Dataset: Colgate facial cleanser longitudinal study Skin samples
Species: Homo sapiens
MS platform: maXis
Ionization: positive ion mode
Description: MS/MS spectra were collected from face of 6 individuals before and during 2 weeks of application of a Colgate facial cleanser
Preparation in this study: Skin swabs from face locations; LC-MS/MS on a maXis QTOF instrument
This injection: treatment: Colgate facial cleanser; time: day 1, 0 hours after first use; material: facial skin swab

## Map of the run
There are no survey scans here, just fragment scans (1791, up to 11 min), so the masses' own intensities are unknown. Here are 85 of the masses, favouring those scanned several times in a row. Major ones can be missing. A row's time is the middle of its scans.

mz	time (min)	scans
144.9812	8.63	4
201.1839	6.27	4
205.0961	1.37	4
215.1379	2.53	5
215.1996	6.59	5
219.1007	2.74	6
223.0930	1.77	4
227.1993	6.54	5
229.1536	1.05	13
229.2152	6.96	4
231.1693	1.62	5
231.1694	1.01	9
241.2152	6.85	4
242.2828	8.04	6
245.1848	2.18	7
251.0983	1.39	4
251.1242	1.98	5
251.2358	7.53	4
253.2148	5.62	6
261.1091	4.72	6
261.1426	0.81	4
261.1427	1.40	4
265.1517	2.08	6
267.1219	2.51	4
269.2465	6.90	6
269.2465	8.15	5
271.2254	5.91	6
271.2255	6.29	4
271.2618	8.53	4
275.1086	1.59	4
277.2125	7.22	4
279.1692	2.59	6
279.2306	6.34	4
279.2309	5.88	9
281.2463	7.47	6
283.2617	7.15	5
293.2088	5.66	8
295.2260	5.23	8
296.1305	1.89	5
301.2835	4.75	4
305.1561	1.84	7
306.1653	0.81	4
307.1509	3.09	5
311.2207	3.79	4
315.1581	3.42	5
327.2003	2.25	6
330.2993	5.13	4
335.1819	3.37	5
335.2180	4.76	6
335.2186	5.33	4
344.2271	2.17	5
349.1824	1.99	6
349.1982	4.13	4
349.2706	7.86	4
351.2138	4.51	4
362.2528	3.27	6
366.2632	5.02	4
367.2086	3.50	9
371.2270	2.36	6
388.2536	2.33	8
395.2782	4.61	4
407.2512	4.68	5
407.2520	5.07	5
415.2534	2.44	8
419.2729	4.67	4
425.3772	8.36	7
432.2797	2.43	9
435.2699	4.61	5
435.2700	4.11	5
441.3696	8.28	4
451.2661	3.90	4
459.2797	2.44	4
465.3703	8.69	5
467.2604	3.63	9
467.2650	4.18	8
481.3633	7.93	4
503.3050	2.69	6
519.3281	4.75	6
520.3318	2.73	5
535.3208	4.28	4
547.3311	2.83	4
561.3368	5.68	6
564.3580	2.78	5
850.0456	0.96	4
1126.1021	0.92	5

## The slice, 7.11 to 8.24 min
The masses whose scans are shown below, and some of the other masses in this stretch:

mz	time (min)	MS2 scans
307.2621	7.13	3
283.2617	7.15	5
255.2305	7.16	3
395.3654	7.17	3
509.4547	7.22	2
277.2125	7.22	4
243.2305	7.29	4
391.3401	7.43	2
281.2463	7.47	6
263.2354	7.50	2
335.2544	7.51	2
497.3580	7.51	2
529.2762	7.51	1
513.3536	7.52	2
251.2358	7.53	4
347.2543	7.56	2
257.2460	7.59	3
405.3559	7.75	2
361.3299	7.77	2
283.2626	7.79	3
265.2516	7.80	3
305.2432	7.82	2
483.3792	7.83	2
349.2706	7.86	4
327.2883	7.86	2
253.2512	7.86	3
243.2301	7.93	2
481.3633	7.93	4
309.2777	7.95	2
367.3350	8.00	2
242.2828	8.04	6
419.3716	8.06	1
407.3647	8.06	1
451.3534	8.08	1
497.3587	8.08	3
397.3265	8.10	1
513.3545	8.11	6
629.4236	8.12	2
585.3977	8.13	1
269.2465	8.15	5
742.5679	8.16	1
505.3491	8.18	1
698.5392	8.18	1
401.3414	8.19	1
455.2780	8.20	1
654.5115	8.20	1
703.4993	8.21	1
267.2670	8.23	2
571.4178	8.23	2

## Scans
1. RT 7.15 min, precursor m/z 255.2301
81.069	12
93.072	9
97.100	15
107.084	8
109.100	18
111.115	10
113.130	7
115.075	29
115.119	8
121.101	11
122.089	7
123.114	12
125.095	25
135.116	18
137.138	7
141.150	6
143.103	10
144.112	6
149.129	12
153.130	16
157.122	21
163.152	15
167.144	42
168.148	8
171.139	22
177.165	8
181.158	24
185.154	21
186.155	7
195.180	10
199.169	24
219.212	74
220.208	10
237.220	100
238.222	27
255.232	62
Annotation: The ion is C16H31O2+. Estimated probability 0.99.
Peaks:
  255.232 precursor
  237.220 C16H29O+ (H2O lost)
  219.212 C16H27+ (2 H2O lost)
  199.169 C12H23O2+ (C4H8 lost)
  185.154 C11H21O2+ (C5H10 lost)
  181.158 C12H21O+ (C4H10O lost)
  177.165 C13H21+
  171.139 C10H19O2+ (C6H12 lost)
  157.122 C9H17O2+ (C7H14 lost)
  135.116 C10H15+
  125.095 C8H13O+
  121.101 C9H13+
  115.075 C6H11O2+
  109.100 C8H13+
  97.100 C7H13+
  81.069 C6H9+

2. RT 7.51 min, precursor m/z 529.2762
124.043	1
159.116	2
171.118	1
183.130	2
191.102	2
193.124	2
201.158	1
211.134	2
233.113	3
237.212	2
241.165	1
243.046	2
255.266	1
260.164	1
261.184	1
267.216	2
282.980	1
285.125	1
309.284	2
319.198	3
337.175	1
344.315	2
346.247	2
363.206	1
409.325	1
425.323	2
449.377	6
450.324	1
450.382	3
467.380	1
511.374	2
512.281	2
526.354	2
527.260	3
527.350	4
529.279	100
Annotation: Fragments with one fitting formula: 171.118 C13H15+, 159.116 C12H15+. Formula: undetermined. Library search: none.

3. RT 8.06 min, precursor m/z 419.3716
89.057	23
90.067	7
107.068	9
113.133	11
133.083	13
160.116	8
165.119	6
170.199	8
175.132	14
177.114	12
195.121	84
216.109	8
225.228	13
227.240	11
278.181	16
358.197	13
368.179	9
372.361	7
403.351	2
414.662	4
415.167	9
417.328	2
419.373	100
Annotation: Best ion formula, uncertain: C24H51O5+. This scan alone may not settle the call. Much of the strong signal is not assigned to this ion.

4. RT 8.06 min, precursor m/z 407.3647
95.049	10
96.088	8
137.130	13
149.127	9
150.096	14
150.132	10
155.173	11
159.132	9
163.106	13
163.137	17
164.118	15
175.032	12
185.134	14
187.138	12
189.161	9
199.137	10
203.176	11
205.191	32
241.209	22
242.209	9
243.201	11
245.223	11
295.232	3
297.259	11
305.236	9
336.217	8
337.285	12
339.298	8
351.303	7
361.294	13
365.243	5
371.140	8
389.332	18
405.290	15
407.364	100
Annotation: Best ion formula, uncertain: C30H47+. This scan alone may not settle the call. Much of the strong signal is not assigned to this ion.

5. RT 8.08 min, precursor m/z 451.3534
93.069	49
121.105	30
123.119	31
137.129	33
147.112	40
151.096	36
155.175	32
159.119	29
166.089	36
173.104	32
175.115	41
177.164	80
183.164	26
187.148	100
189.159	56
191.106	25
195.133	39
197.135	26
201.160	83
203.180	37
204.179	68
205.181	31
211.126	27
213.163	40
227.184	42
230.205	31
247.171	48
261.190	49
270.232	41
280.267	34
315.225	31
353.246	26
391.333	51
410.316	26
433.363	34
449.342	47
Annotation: Best ion formula, uncertain: C31H47O2+. This scan alone may not settle the call.

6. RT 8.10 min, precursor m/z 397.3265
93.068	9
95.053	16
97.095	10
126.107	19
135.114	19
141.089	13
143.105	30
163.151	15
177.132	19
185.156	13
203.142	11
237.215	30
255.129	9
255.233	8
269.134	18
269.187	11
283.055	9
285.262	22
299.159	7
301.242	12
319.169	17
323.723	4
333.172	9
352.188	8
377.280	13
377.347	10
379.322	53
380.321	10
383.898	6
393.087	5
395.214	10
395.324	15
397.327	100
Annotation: Best ion formula, uncertain: C22H46NaO4+. Another ion of the same compound would help confirm this. Much of the strong signal is not assigned to this ion.

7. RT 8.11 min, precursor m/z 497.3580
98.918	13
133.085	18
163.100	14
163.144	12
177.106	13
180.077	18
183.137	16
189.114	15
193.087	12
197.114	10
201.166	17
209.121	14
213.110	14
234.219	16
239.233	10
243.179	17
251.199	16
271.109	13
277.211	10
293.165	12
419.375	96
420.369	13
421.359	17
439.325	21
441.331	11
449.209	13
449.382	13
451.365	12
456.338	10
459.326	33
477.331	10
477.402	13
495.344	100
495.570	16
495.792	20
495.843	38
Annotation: Best ion formula, uncertain: C30H50NaO4+. This scan alone may not settle the call.

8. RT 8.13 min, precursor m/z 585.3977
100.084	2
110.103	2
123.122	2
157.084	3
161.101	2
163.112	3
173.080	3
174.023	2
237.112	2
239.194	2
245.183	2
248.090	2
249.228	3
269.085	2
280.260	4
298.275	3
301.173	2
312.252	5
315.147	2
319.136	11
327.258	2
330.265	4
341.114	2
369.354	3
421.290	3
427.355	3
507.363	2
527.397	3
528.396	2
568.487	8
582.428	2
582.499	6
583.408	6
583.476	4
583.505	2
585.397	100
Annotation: The ion is C30H58NaO9+. This scan alone may not settle the call.

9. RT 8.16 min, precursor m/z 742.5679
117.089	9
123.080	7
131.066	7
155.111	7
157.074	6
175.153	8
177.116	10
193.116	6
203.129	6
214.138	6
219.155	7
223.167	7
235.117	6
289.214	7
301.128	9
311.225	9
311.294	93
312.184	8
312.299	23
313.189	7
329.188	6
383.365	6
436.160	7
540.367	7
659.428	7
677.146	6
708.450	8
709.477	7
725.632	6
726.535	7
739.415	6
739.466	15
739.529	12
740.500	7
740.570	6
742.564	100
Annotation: Best ion formula, uncertain: C38H80NO12+. Estimated probability 0.58.
Peaks:
  742.564 precursor
  726.535 C37H76NO12+ (CH4 lost)
  383.365 C28H47+
  329.188 C24H25O+
  311.294 C20H39O2+
  301.128 C14H21O7+
  289.214 C19H29O2+
  235.117 C10H19O6+
  203.129 C10H19O4+
  123.080 C8H11O+
Chance of each structure for C38H76O12 [M+NH4]+:
  0.14 CCCCCCCCCCCCCCCCCC(=O)OCCOCCOCCOCCOCCOCCOCCOCCOCCOCCO
  0.03 CCCCCCCCCCCC(=O)OCCOCCOCCOCCOCCOCCOCCOCCOCCOCCOCCCCCC
  0.83 something else

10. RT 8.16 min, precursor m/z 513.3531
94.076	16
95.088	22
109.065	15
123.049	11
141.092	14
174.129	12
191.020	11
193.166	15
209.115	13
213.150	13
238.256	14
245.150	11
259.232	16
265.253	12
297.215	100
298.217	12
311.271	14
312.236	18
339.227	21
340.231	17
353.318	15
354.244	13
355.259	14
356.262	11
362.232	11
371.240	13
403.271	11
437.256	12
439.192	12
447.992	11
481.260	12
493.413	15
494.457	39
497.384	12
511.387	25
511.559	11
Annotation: Best ion formula, uncertain: C32H49O5+. This scan alone may not settle the call. Much of the strong signal is not assigned to this ion.

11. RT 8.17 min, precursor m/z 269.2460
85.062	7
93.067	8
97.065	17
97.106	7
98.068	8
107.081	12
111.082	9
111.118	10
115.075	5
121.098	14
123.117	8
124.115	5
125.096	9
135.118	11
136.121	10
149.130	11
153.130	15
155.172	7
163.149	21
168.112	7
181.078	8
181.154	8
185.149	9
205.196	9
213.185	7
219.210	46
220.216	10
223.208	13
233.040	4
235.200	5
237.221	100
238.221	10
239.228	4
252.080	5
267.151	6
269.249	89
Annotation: Ion C17H33O2+, likely [M+H]+ of C17H32O2; structure open. This scan alone may not settle the call. Estimated probability 0.92.
Peaks:
  269.249 precursor
  237.221 C16H29O+ (CH4O lost)
  219.210 C16H27+
  213.185 C13H25O2+ (C4H8 lost)
  205.196 C15H25+
  135.118 C10H15+
  125.096 C8H13O+
  123.117 C9H15+
  115.075 C6H11O2+
  97.065 C6H9O+

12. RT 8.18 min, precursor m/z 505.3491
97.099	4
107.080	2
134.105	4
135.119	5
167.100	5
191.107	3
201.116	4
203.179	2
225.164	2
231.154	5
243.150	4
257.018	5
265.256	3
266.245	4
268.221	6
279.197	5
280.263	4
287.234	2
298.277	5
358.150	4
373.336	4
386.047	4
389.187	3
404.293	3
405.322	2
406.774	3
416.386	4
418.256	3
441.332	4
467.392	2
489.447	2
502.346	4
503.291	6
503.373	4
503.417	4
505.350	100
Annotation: Best ion formula, uncertain: C30H49O6+. This scan alone may not settle the call.

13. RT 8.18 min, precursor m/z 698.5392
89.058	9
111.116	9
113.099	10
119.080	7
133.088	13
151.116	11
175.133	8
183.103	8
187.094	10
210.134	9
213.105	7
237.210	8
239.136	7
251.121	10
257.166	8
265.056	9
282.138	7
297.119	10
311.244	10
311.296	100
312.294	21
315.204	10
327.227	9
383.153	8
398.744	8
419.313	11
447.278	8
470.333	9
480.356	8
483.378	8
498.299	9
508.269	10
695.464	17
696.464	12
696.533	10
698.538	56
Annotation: Ion C36H76NO11+, likely [M+NH4]+ of C36H72O11; structure open. Estimated probability 0.75.
Peaks:
  698.538 precursor
  480.356 C24H50NO8+
  470.333 C22H48NO9+
  311.296 C20H39O2+
  297.119 C11H21O9+
  265.056 C9H13O9+
  210.134 C8H20NO5+
  183.103 C10H15O3+
  175.133 C9H19O3+
  111.116 C8H15+
Chance of each structure for C36H72O11 [M+NH4]+:
  0.44 CCCCCCCCCCCCCCCCCC(=O)OCCOCCOCCOCCOCCOCCOCCOCCOCCO
  0.56 something else

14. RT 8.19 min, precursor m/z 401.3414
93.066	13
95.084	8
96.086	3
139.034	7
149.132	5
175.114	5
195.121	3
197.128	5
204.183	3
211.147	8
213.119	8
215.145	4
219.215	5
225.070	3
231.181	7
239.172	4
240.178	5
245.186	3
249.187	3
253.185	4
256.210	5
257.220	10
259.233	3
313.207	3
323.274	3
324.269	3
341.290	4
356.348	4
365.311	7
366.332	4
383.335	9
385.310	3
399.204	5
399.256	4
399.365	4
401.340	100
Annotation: Best ion formula, uncertain: C27H45O2+.

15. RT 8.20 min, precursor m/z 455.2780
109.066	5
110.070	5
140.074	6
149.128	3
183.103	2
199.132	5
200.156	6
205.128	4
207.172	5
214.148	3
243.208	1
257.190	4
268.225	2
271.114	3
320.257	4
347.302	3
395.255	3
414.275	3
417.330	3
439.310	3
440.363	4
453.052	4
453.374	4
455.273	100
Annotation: Best ion formula, uncertain: C26H40NaO5+. Another ion of the same compound would help confirm this.

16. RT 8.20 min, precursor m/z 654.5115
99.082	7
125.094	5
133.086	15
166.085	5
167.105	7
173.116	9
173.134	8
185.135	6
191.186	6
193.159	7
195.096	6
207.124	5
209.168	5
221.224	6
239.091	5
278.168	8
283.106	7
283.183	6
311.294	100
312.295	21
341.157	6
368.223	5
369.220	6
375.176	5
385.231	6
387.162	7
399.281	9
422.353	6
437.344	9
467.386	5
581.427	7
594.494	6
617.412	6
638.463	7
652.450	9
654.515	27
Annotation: Ion C34H72NO10+, likely [M+NH4]+ of C34H68O10; structure open. Estimated probability 0.75.
Peaks:
  654.515 precursor
  594.494 C32H68NO8+ (C2H4O2 lost)
  581.427 C30H61O10+ (C4H11N lost)
  437.344 C23H49O7+
  311.294 C20H39O2+
  239.091 C12H15O5+
  207.124 C9H19O5+
  193.159 C13H21O+
  173.134 C13H17+
  173.116 C9H17O3+
  166.085 C9H12NO2+
Chance of each structure for C34H68O10 [M+NH4]+:
  0.38 CCCCCCCCCCCCCCCCCC(=O)OCCOCCOCCOCCOCCOCCOCCOCCO
  0.62 something else

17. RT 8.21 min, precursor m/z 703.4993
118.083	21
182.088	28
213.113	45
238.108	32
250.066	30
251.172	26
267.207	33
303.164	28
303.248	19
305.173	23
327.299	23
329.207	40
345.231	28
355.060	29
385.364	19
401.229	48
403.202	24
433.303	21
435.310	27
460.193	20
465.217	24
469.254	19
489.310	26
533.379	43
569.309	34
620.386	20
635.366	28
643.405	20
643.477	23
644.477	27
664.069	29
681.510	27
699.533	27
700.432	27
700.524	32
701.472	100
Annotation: Comes out with scan 13, and together they fit one molecule, C36H72O11, as [M+NH4]+ there and [M+Na]+ here. So this ion is probably C36H72NaO11+.

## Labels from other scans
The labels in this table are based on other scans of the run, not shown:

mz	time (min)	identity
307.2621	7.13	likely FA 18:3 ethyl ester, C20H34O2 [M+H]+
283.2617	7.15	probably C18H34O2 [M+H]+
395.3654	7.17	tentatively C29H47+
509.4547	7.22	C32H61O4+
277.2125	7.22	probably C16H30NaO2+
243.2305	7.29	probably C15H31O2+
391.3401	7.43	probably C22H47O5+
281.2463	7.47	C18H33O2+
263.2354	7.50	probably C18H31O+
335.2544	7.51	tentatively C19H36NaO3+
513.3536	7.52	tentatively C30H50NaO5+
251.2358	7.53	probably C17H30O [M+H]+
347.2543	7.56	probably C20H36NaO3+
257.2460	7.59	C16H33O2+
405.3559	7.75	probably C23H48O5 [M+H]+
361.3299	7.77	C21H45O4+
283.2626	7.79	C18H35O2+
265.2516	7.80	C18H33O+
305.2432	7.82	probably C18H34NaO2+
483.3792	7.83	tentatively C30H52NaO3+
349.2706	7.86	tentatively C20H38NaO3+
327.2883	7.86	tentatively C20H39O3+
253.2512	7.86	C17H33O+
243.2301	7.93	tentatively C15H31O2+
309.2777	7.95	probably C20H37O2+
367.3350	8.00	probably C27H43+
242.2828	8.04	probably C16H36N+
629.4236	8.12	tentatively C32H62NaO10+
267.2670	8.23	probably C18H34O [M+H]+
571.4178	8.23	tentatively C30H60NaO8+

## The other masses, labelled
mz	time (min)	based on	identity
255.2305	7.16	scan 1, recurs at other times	C16H31O2+ (perhaps background, or a peak's tail)
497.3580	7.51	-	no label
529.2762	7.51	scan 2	no label
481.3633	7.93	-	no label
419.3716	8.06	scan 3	tentatively C24H51O5+ (the spectrum may be mixed)
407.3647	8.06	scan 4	tentatively C30H47+ (the spectrum may be mixed)
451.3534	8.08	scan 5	tentatively C31H47O2+
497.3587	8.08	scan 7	tentatively C30H50NaO4+
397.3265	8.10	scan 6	tentatively C22H46NaO4+ (the spectrum may be mixed)
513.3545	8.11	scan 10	tentatively C32H49O5+ (the spectrum may be mixed)
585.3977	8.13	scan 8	probably C30H58NaO9+
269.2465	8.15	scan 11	probably C17H32O2 [M+H]+
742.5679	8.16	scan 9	tentatively C38H80NO12+
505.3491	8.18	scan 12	tentatively C30H49O6+
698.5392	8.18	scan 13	probably C36H72O11 [M+NH4]+
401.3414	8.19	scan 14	tentatively C27H45O2+
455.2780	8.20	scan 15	tentatively C26H40NaO5+
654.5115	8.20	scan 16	probably C34H68O10 [M+NH4]+
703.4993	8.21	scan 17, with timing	probably [M+Na]+ of the molecule that gives 698.5392 (C36H72O11)

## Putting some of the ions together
- At 8.18 min, 2 masses probably come from one molecule, C36H72O11: 698.5392 [M+NH4]+ and 703.4993 [M+Na]+.